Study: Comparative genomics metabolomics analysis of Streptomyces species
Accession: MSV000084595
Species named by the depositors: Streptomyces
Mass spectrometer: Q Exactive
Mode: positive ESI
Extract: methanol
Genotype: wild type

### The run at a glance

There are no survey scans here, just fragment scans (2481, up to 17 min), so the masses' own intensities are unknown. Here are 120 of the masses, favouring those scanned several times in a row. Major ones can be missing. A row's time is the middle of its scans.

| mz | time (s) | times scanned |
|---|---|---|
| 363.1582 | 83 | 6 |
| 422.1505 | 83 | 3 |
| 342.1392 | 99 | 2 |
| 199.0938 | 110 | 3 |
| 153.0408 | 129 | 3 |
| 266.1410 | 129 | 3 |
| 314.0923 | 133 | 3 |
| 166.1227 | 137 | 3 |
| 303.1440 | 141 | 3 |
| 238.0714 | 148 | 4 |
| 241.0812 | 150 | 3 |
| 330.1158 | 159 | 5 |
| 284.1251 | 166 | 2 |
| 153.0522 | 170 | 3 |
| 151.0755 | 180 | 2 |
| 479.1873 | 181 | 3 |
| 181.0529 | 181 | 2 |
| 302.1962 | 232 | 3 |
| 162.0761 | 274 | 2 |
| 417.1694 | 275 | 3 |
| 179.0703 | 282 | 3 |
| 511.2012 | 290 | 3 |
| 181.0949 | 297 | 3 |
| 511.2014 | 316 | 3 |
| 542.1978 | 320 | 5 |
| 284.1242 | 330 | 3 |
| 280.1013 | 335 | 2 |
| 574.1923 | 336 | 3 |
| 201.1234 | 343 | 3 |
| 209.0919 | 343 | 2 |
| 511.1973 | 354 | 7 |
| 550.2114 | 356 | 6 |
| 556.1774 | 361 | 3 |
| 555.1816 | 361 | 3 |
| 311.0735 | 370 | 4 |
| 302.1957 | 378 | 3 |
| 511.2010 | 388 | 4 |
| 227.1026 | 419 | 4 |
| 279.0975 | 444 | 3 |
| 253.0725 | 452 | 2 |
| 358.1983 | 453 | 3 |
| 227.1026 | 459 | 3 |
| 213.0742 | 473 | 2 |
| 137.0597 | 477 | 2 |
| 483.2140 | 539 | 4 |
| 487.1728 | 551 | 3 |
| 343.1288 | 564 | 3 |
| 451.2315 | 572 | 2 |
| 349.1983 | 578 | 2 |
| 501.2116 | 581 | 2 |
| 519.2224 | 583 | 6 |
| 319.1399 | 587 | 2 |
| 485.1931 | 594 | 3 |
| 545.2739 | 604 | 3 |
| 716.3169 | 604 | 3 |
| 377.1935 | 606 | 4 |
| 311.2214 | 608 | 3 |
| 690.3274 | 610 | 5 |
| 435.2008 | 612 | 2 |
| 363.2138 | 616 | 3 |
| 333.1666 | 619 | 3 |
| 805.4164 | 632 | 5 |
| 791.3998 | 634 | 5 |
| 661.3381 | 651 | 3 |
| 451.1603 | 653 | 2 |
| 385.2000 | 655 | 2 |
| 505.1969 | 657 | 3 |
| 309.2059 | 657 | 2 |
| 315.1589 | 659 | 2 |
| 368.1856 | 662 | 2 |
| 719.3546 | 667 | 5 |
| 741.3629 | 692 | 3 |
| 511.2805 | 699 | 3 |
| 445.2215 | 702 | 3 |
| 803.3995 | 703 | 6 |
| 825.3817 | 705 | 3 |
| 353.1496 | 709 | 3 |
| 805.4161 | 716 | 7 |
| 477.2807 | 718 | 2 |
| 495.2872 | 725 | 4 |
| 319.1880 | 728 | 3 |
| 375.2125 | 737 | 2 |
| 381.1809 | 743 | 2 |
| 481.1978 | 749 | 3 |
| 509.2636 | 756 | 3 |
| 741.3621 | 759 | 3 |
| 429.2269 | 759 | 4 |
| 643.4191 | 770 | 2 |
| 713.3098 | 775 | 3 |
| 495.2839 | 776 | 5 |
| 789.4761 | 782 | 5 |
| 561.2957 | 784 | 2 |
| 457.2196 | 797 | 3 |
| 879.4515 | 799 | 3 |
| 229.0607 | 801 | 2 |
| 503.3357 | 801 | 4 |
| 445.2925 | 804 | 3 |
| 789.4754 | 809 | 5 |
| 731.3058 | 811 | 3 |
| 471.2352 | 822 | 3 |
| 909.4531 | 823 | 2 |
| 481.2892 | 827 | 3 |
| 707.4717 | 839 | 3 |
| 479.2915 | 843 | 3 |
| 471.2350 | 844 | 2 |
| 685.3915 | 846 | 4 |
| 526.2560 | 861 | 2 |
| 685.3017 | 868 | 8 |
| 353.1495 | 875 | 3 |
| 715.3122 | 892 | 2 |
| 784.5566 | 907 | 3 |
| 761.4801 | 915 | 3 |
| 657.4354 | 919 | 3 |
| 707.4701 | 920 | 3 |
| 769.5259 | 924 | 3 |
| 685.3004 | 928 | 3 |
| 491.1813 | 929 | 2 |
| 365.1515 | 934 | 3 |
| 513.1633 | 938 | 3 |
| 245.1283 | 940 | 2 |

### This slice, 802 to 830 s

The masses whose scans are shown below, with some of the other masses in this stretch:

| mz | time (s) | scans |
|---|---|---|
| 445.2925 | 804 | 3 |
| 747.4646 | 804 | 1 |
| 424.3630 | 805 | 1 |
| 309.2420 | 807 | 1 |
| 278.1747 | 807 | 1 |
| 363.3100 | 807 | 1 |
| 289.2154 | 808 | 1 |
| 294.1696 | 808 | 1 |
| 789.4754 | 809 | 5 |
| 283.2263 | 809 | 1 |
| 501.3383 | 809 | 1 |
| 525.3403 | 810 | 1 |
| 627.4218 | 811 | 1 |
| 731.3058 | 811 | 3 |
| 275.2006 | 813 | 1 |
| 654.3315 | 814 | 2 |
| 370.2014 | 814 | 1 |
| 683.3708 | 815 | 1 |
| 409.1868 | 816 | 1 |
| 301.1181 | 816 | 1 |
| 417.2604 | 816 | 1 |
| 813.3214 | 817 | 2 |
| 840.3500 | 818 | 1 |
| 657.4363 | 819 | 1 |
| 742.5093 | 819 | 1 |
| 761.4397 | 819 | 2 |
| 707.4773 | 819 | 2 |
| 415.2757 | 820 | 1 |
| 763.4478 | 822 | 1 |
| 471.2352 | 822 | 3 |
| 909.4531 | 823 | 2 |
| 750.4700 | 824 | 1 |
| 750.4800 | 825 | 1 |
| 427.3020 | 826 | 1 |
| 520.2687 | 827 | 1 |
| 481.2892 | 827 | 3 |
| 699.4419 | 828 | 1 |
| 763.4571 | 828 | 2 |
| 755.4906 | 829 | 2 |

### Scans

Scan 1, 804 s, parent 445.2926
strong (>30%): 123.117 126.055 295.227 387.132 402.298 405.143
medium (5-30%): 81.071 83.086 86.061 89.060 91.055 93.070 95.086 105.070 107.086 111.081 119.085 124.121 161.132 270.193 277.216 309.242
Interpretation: Composition C22H46KO6+; not identified further. This ion alone may not settle the call. Much of the strong signal is not assigned to this ion.

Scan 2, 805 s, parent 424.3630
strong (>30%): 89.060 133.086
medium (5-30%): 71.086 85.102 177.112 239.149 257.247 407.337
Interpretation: [M+NH4]+ of C22H46O6; probably Laureth-5, CCCCCCCCCCCCOCCOCCOCCOCCOCCO or a near isomer. Estimated probability 0.81. Likely class: Organooxygen compounds.
Peak formulas, by exact mass:
  m/z 71.086 C5H11+
  m/z 85.102 C6H13+
  m/z 239.149 C10H23O6+
  m/z 407.337 C22H47O6+ loss of NH3

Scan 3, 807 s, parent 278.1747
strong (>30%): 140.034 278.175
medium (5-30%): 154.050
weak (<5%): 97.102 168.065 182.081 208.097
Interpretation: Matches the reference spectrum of 2-hydroxy-6,6a,8,10-tetramethyl-6,7,8,9,10,10a-hexahydroisochromeno[4,3-c]pyridin-1-one. Formula C16H23NO3, ion [M+H]+, structure CC1CC(C)C2c3c(ccn(O)c3=O)OC(C)C2(C)C1. Belongs to Benzopyrans.
Peak formulas, by exact mass:
  m/z 140.034 C6H6NO3+
  m/z 154.050 C7H8NO3+
  m/z 168.065 C8H10NO3+
  m/z 182.081 C9H12NO3+ loss of C7H12
  m/z 208.097 C11H14NO3+ loss of C5H10
  m/z 278.175 C16H24NO3+ (precursor)

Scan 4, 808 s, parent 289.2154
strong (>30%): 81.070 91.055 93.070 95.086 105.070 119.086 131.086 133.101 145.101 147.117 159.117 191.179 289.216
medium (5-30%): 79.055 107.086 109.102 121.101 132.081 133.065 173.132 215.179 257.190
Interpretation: Composition C19H29O2+; not identified further. Estimated probability 1.00.
Peak formulas, by exact mass:
  m/z 79.055 C6H7+
  m/z 81.070 C6H9+
  m/z 91.055 C7H7+
  m/z 93.070 C7H9+
  m/z 95.086 C7H11+
  m/z 105.070 C8H9+
  m/z 107.086 C8H11+
  m/z 109.102 C8H13+
  m/z 119.086 C9H11+
  m/z 121.101 C9H13+
  m/z 131.086 C10H11+
  m/z 133.065 C9H9O+
  m/z 133.101 C10H13+
  m/z 145.101 C11H13+
  m/z 147.117 C11H15+
  m/z 159.117 C12H15+
  m/z 173.132 C13H17+
  m/z 191.179 C14H23+ loss of C5H6O2
  m/z 215.179 C16H23+ loss of C3H6O2
  m/z 257.190 C18H25O+ loss of CH4O
  m/z 289.216 C19H29O2+ (precursor)

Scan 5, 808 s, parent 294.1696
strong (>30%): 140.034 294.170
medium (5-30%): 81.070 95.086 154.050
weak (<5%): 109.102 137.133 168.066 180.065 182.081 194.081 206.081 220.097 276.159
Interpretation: Composition C16H24NO4+; not identified further. Estimated probability 1.00.
Peak formulas, by exact mass:
  m/z 81.070 C6H9+
  m/z 95.086 C7H11+
  m/z 109.102 C8H13+
  m/z 137.133 C10H17+
  m/z 140.034 C6H6NO3+
  m/z 154.050 C7H8NO3+
  m/z 168.066 C8H10NO3+
  m/z 180.065 C9H10NO3+
  m/z 182.081 C9H12NO3+
  m/z 194.081 C10H12NO3+
  m/z 206.081 C11H12NO3+ loss of C5H12O
  m/z 220.097 C12H14NO3+ loss of C4H10O
  m/z 276.159 C16H22NO3+ loss of H2O
  m/z 294.170 C16H24NO4+ (precursor)

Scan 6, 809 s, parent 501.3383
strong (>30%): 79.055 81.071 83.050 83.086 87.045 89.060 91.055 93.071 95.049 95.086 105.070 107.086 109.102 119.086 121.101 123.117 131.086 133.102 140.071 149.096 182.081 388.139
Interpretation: Small ions: 149.096 C10H13O+, 140.071 C7H10NO2+, 133.102 C10H13+, 131.086 C10H11+, 123.117 C9H15+, 121.101 C9H13+, 119.086 C9H11+, 109.102 C8H13+, 107.086 C8H11+, 105.070 C8H9+, 95.086 C7H11+, 95.049 C6H7O+, 91.055 C7H7+, 87.045 C4H7O2+. Possible markers: 91.055 (benzyl or tropylium). No formula scored well. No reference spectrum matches.

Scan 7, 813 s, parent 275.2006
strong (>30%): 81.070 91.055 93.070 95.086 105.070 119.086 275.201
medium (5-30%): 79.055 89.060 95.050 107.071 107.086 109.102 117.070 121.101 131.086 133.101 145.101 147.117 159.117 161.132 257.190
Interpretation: Composition C18H27O2+; not identified further. Estimated probability 1.00.
Peak formulas, by exact mass:
  m/z 79.055 C6H7+
  m/z 81.070 C6H9+
  m/z 91.055 C7H7+
  m/z 93.070 C7H9+
  m/z 95.050 C6H7O+
  m/z 95.086 C7H11+
  m/z 105.070 C8H9+
  m/z 107.086 C8H11+
  m/z 109.102 C8H13+
  m/z 117.070 C9H9+
  m/z 119.086 C9H11+
  m/z 121.101 C9H13+
  m/z 131.086 C10H11+
  m/z 133.101 C10H13+
  m/z 145.101 C11H13+
  m/z 147.117 C11H15+
  m/z 159.117 C12H15+
  m/z 161.132 C12H17+
  m/z 257.190 C18H25O+ loss of H2O
  m/z 275.201 C18H27O2+ (precursor)

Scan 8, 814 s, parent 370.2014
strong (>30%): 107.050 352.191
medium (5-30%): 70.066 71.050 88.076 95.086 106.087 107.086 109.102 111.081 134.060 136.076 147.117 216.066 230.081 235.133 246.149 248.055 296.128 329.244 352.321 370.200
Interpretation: Composition C22H28NO4+; not identified further. Estimated probability 1.00.
Peak formulas, by exact mass:
  m/z 70.066 C4H8N+
  m/z 71.050 C4H7O+
  m/z 88.076 C4H10NO+
  m/z 95.086 C7H11+
  m/z 106.087 C4H12NO2+
  m/z 107.050 C7H7O+
  m/z 107.086 C8H11+
  m/z 109.102 C8H13+
  m/z 111.081 C7H11O+
  m/z 134.060 C8H8NO+
  m/z 136.076 C8H10NO+
  m/z 147.117 C11H15+
  m/z 216.066 C12H10NO3+
  m/z 230.081 C13H12NO3+
  m/z 235.133 C14H19O3+
  m/z 246.149 C15H20NO2+
  m/z 296.128 C18H18NO3+ loss of C4H10O
  m/z 352.191 C22H26NO3+ loss of H2O
  m/z 370.200 C22H28NO4+ (precursor)

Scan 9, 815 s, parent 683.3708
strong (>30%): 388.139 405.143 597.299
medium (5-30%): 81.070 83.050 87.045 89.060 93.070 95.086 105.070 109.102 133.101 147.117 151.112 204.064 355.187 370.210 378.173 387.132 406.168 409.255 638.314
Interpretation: Small ions: 151.112 C10H15O+, 147.117 C11H15+, 133.101 C10H13+, 109.102 C8H13+, 105.070 C8H9+, 95.086 C7H11+, 93.070 C7H9+, 89.060 C4H9O2+, 87.045 C4H7O2+, 81.070 C6H9+. Possible markers: 89.060 (polyethylene glycol unit). No formula scored well. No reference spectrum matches.

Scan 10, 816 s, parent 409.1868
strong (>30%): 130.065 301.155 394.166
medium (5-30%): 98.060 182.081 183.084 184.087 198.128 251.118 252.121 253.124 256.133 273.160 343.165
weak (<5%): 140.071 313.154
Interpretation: Small ions: 130.065 C9H8N+, 98.060 C5H8NO+. Possible markers: 130.065 (indole methylene). No formula scored well. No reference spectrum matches.

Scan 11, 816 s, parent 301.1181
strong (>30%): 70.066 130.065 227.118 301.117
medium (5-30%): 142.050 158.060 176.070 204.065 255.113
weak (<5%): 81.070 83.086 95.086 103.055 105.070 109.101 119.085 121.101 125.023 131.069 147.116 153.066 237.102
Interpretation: C16H17N2O4+; most likely C16H16N2O4 as [M+H]+. No structure assigned. Estimated probability 0.97.
Peak formulas, by exact mass:
  m/z 70.066 C4H8N+
  m/z 81.070 C6H9+
  m/z 83.086 C6H11+
  m/z 95.086 C7H11+
  m/z 103.055 C8H7+
  m/z 105.070 C8H9+
  m/z 109.101 C8H13+
  m/z 119.085 C9H11+
  m/z 121.101 C9H13+
  m/z 125.023 C6H5O3+
  m/z 130.065 C9H8N+
  m/z 142.050 C6H8NO3+
  m/z 153.066 C7H9N2O2+
  m/z 158.060 C10H8NO+
  m/z 176.070 C10H10NO2+
  m/z 204.065 C11H10NO3+ loss of C5H7NO
  m/z 227.118 C14H15N2O+ loss of C2H2O3
  m/z 237.102 C15H13N2O+ loss of CH2O2 + H2O
  m/z 255.113 C15H15N2O2+ loss of CH2O2
  m/z 301.117 C16H17N2O4+ (precursor)

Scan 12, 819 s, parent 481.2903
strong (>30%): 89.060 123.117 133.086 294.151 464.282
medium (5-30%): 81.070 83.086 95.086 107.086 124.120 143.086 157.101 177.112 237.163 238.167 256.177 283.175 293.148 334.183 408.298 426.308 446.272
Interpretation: Small ions: 157.101 C12H13+, 143.086 C11H11+, 133.086 C6H13O3+, 123.117 C9H15+, 107.086 C8H11+, 95.086 C7H11+, 89.060 C4H9O2+, 83.086 C6H11+, 81.070 C6H9+. Possible markers: 133.086 (polyethylene glycol unit), 89.060 (polyethylene glycol unit). No formula scored well. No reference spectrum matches.

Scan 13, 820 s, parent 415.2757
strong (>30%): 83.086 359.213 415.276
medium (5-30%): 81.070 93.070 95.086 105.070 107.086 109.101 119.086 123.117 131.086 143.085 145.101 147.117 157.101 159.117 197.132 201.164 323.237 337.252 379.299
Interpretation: Mass differences fit HCl to 379.299, C4H8 to 359.213. Small ions: 159.117 C12H15+, 157.101 C12H13+, 147.117 C11H15+, 145.101 C11H13+, 143.085 C11H11+, 131.086 C10H11+, 123.117 C9H15+, 119.086 C9H11+, 109.101 C8H13+, 107.086 C8H11+, 105.070 C8H9+, 95.086 C7H11+, 93.070 C7H9+, 83.086 C6H11+, 81.070 C6H9+. Candidate ion formulas, none certain: C27H40ClO+, score 0.13. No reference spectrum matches.

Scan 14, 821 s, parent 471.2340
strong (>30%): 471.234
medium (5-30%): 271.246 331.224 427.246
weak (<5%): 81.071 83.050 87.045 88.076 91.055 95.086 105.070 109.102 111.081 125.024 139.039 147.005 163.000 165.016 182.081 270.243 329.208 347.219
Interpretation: C25H36NaO7+; most likely C25H36O7 as [M+Na]+. No structure assigned. Estimated probability 0.95.
Peak formulas, by exact mass:
  m/z 81.071 C6H9+
  m/z 83.050 C5H7O+
  m/z 87.045 C4H7O2+
  m/z 91.055 C7H7+
  m/z 95.086 C7H11+
  m/z 105.070 C8H9+
  m/z 109.102 C8H13+
  m/z 111.081 C7H11O+
  m/z 125.024 C6H5O3+
  m/z 139.039 C7H7O3+
  m/z 147.005 C6H4NaO3+
  m/z 163.000 C6H4NaO4+
  m/z 165.016 C6H6NaO4+
  m/z 329.208 C19H30NaO3+
  m/z 331.224 C19H32NaO3+
  m/z 347.219 C19H32NaO4+
  m/z 427.246 C24H36NaO5+ loss of CO2
  m/z 471.234 C25H36NaO7+ (precursor)

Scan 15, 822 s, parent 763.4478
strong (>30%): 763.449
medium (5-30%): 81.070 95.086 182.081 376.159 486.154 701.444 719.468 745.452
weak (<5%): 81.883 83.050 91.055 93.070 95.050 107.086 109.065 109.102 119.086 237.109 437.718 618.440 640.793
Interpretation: Small ions: 119.086 C9H11+, 109.102 C8H13+, 109.065 C7H9O+, 107.086 C8H11+, 95.086 C7H11+, 95.050 C6H7O+, 93.070 C7H9+, 83.050 C5H7O+, 81.070 C6H9+. No formula scored well. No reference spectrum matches.

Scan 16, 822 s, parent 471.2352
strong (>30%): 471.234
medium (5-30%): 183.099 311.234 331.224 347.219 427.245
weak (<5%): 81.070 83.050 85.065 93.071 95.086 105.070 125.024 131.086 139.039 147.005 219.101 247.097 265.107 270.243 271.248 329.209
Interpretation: C25H36NaO7+; most likely C25H36O7 as [M+Na]+. No structure assigned. Estimated probability 0.98.
Peak formulas, by exact mass:
  m/z 81.070 C6H9+
  m/z 83.050 C5H7O+
  m/z 85.065 C5H9O+
  m/z 93.071 C7H9+
  m/z 95.086 C7H11+
  m/z 105.070 C8H9+
  m/z 125.024 C6H5O3+
  m/z 131.086 C10H11+
  m/z 139.039 C7H7O3+
  m/z 147.005 C6H4NaO3+
  m/z 183.099 C8H16NaO3+
  m/z 247.097 C14H15O4+
  m/z 265.107 C14H17O5+
  m/z 311.234 C20H32NaO+
  m/z 329.209 C19H30NaO3+
  m/z 331.224 C19H32NaO3+
  m/z 347.219 C19H32NaO4+
  m/z 427.245 C24H36NaO5+ loss of CO2
  m/z 471.234 C25H36NaO7+ (precursor)

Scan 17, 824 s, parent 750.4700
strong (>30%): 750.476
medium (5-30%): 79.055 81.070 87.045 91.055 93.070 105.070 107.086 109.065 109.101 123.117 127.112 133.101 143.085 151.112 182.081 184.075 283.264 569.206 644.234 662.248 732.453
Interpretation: Small ions: 151.112 C10H15O+, 143.085 C11H11+, 133.101 C10H13+, 127.112 C8H15O+, 123.117 C9H15+, 109.101 C8H13+, 109.065 C7H9O+, 107.086 C8H11+, 105.070 C8H9+, 93.070 C7H9+, 91.055 C7H7+, 81.070 C6H9+. Possible markers: 91.055 (benzyl or tropylium). No formula scored well. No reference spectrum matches.

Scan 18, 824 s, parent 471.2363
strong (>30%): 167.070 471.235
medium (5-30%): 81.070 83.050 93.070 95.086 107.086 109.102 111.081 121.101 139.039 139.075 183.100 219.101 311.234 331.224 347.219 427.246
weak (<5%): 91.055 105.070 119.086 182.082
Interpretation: C25H36NaO7+; most likely C25H36O7 as [M+Na]+. No structure assigned. Estimated probability 0.95.
Peak formulas, by exact mass:
  m/z 81.070 C6H9+
  m/z 83.050 C5H7O+
  m/z 91.055 C7H7+
  m/z 93.070 C7H9+
  m/z 95.086 C7H11+
  m/z 105.070 C8H9+
  m/z 107.086 C8H11+
  m/z 109.102 C8H13+
  m/z 111.081 C7H11O+
  m/z 119.086 C9H11+
  m/z 121.101 C9H13+
  m/z 139.039 C7H7O3+
  m/z 139.075 C8H11O2+
  m/z 167.070 C9H11O3+
  m/z 183.100 C8H16NaO3+
  m/z 219.101 C13H15O3+
  m/z 311.234 C20H32NaO+
  m/z 331.224 C19H32NaO3+
  m/z 347.219 C19H32NaO4+
  m/z 427.246 C24H36NaO5+ loss of CO2
  m/z 471.235 C25H36NaO7+ (precursor)

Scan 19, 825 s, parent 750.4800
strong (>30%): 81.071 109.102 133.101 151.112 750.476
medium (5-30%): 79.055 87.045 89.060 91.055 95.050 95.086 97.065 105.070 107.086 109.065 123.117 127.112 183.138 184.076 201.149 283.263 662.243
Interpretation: [M+H]+ of C41H67NO11; best candidate, uncertain: Venturicidin A, CCC(=O)C(C)C(O)C(C)CC(C)C1OC(=O)CC2(O)CC=C(C)C(O2)C(C)=CCCCC(OC2CC(OC(N)=O)C(O)C(C)O2)C=CC(C)CC1C. Estimated probability 0.52.
Peak formulas, by exact mass:
  m/z 79.055 C6H7+
  m/z 81.071 C6H9+
  m/z 87.045 C4H7O2+
  m/z 91.055 C7H7+
  m/z 95.050 C6H7O+
  m/z 95.086 C7H11+
  m/z 97.065 C6H9O+
  m/z 105.070 C8H9+
  m/z 107.086 C8H11+
  m/z 109.065 C7H9O+
  m/z 109.102 C8H13+
  m/z 123.117 C9H15+
  m/z 127.112 C8H15O+
  m/z 133.101 C10H13+
  m/z 151.112 C10H15O+
  m/z 183.138 C11H19O2+
  m/z 184.076 C12H10NO+
  m/z 201.149 C11H21O3+
  m/z 283.263 C18H35O2+
  m/z 750.476 C41H68NO11+ (precursor)

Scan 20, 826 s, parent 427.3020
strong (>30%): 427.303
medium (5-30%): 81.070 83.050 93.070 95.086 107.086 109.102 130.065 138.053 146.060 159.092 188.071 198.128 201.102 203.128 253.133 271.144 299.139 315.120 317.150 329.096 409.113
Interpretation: Small ions: 159.092 C10H11N2+, 130.065 C9H8N+, 109.102 C8H13+, 107.086 C8H11+, 95.086 C7H11+, 93.070 C7H9+, 83.050 C5H7O+, 81.070 C6H9+. Possible markers: 159.092 (tryptophan immonium), 130.065 (indole methylene). No formula scored well. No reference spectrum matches.

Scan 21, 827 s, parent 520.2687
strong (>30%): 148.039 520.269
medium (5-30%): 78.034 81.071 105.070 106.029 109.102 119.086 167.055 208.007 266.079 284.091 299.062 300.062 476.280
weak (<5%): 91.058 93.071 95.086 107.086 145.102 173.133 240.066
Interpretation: Mass differences fit CO2 to 476.280. Small ions: 173.133 C13H17+, 145.102 C11H13+, 119.086 C9H11+, 107.086 C8H11+, 105.070 C8H9+, 78.034 C5H4N+. No formula scored well. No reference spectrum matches.

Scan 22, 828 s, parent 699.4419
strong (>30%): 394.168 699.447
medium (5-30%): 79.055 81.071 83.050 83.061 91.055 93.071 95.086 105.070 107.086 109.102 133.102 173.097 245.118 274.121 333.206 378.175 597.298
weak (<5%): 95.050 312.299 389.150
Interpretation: Small ions: 109.102 C8H13+, 105.070 C8H9+, 95.050 C6H7O+. No formula scored well. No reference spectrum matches.

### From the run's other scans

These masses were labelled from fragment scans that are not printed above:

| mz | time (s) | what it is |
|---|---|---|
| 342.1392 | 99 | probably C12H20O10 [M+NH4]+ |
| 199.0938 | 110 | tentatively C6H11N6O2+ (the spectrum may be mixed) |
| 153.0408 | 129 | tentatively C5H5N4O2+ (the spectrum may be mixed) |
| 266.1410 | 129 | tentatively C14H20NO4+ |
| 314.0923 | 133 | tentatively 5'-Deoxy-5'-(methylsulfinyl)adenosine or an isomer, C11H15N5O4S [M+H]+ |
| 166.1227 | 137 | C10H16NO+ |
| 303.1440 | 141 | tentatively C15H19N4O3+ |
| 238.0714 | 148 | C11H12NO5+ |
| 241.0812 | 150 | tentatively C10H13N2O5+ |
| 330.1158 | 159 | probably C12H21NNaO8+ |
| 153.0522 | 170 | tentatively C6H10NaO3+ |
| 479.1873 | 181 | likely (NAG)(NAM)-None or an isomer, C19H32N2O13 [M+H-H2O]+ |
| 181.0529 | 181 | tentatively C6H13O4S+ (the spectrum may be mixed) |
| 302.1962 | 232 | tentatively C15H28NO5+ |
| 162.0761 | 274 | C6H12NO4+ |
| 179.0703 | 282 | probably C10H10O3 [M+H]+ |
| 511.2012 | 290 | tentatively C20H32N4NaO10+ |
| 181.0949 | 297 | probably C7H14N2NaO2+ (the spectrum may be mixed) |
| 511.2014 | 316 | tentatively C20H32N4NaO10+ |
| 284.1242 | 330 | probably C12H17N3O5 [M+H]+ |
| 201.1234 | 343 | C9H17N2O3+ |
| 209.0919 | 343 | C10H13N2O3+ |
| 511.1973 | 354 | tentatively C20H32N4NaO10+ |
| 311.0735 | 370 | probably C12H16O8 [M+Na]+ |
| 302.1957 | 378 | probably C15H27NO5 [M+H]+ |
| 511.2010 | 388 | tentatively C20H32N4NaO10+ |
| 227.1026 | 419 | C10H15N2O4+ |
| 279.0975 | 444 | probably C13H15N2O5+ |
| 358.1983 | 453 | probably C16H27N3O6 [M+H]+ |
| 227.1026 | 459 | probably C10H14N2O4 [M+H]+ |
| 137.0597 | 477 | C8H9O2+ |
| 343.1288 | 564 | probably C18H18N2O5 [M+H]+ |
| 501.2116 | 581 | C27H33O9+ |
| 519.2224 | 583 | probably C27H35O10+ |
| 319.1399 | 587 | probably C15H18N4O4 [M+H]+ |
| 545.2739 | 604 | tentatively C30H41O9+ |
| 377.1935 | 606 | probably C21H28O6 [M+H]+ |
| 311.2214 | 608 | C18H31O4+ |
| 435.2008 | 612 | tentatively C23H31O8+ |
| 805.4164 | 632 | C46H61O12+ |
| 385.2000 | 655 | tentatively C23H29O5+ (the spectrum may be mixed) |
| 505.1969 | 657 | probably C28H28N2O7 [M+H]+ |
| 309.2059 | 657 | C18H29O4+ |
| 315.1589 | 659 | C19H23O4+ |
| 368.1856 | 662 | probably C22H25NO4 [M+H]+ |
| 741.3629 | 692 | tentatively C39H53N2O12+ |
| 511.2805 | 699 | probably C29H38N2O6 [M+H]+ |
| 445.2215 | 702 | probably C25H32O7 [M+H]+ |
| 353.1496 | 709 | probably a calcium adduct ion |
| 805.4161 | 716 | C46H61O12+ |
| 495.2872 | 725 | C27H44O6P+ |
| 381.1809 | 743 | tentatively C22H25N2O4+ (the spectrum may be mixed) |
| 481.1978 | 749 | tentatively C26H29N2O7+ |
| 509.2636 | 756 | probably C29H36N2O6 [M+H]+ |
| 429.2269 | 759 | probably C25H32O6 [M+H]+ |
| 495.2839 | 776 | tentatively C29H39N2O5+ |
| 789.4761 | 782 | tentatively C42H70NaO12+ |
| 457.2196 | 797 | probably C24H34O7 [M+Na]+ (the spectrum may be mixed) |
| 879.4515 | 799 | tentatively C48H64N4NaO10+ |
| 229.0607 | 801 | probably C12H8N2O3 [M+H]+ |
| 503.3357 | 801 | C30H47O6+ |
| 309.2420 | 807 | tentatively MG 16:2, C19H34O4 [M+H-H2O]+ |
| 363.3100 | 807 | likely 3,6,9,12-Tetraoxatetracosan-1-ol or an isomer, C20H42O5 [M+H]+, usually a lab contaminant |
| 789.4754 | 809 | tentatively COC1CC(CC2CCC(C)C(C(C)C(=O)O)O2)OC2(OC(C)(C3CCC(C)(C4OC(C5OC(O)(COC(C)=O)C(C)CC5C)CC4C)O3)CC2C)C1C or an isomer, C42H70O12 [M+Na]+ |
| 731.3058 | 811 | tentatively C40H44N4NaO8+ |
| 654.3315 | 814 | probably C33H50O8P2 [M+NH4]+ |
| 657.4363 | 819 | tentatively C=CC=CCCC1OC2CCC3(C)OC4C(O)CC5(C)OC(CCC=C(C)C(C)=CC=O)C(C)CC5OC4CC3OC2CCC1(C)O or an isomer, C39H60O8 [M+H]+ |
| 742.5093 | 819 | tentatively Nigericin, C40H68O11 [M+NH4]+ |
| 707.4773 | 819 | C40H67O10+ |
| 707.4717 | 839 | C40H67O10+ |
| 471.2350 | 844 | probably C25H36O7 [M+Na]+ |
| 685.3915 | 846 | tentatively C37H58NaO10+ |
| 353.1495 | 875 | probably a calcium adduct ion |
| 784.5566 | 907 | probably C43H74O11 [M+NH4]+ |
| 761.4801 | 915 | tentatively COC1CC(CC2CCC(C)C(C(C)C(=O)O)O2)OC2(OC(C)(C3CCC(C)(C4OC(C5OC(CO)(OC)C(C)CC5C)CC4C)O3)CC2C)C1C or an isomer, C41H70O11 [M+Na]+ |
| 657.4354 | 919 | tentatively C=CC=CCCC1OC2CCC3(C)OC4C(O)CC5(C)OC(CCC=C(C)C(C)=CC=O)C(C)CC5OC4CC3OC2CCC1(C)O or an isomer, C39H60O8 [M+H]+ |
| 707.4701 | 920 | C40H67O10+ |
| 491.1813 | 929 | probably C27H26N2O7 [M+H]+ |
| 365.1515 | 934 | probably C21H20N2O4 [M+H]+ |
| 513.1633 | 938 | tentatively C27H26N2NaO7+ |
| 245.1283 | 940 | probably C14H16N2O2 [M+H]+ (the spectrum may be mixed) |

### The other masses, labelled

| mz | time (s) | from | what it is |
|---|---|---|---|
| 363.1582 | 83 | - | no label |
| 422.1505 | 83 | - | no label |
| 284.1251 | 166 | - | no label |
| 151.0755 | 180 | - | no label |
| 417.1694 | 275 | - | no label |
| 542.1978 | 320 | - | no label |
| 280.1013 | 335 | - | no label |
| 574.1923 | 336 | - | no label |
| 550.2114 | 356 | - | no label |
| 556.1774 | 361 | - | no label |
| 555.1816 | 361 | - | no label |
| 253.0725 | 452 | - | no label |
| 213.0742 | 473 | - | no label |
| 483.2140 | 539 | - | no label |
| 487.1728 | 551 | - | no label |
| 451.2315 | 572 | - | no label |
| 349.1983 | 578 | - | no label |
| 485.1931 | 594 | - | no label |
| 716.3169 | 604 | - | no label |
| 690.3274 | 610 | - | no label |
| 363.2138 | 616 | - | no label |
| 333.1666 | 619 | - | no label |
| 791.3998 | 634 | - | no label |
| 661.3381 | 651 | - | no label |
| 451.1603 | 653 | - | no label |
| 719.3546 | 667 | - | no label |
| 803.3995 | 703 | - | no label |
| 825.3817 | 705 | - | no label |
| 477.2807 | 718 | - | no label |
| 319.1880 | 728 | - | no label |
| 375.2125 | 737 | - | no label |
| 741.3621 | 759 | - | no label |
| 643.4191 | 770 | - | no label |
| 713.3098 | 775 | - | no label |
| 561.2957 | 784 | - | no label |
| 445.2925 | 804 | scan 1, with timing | probably [M+K]+ of the molecule that gives 424.3630 (likely Laureth-5 or an isomer), usually a lab contaminant |
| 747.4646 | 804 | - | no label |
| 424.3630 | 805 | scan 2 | likely Laureth-5 or an isomer, C22H46O6 [M+NH4]+, usually a lab contaminant |
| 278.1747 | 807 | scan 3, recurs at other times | putatively 2-hydroxy-6,6a,8,10-tetramethyl-6,7,8,9,10,10a-hexahydroisochromeno[4,3-c]pyridin-1-one, C16H23NO3 [M+H]+ (perhaps background, or a peak's tail) |
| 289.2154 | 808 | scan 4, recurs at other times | C19H29O2+ (perhaps background, or a peak's tail) |
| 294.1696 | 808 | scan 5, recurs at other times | C16H24NO4+ (perhaps background, or a peak's tail) |
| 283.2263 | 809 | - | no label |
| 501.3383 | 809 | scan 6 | no label |
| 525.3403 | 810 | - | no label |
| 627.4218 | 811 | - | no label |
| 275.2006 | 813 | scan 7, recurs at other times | C18H27O2+ (perhaps background, or a peak's tail) |
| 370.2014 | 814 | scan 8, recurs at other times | C22H28NO4+ (perhaps background, or a peak's tail) |
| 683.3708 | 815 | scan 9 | no label |
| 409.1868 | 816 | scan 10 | no label |
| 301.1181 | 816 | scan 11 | probably C16H16N2O4 [M+H]+ |
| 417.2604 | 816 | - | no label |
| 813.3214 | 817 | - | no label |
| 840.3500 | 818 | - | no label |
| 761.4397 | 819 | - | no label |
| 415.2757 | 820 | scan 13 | no label |
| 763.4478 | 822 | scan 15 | no label |
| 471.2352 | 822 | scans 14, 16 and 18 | probably C25H36O7 [M+Na]+ |
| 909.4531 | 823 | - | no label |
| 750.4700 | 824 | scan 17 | no label |
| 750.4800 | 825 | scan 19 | tentatively Venturicidin A, C41H67NO11 [M+H]+ |
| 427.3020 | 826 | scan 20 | no label |
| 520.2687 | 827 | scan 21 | no label |
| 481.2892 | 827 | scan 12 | no label |
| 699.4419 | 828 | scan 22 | no label |
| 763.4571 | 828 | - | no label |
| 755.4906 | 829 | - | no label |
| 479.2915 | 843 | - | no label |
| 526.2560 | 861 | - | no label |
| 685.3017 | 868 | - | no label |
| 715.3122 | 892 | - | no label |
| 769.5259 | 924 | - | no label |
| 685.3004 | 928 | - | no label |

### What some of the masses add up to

- At 805 s, 2 masses probably come from one molecule, likely Laureth-5 or an isomer (C22H46O6), usually a lab contaminant: 424.3630 [M+NH4]+ and 445.2925 [M+K]+.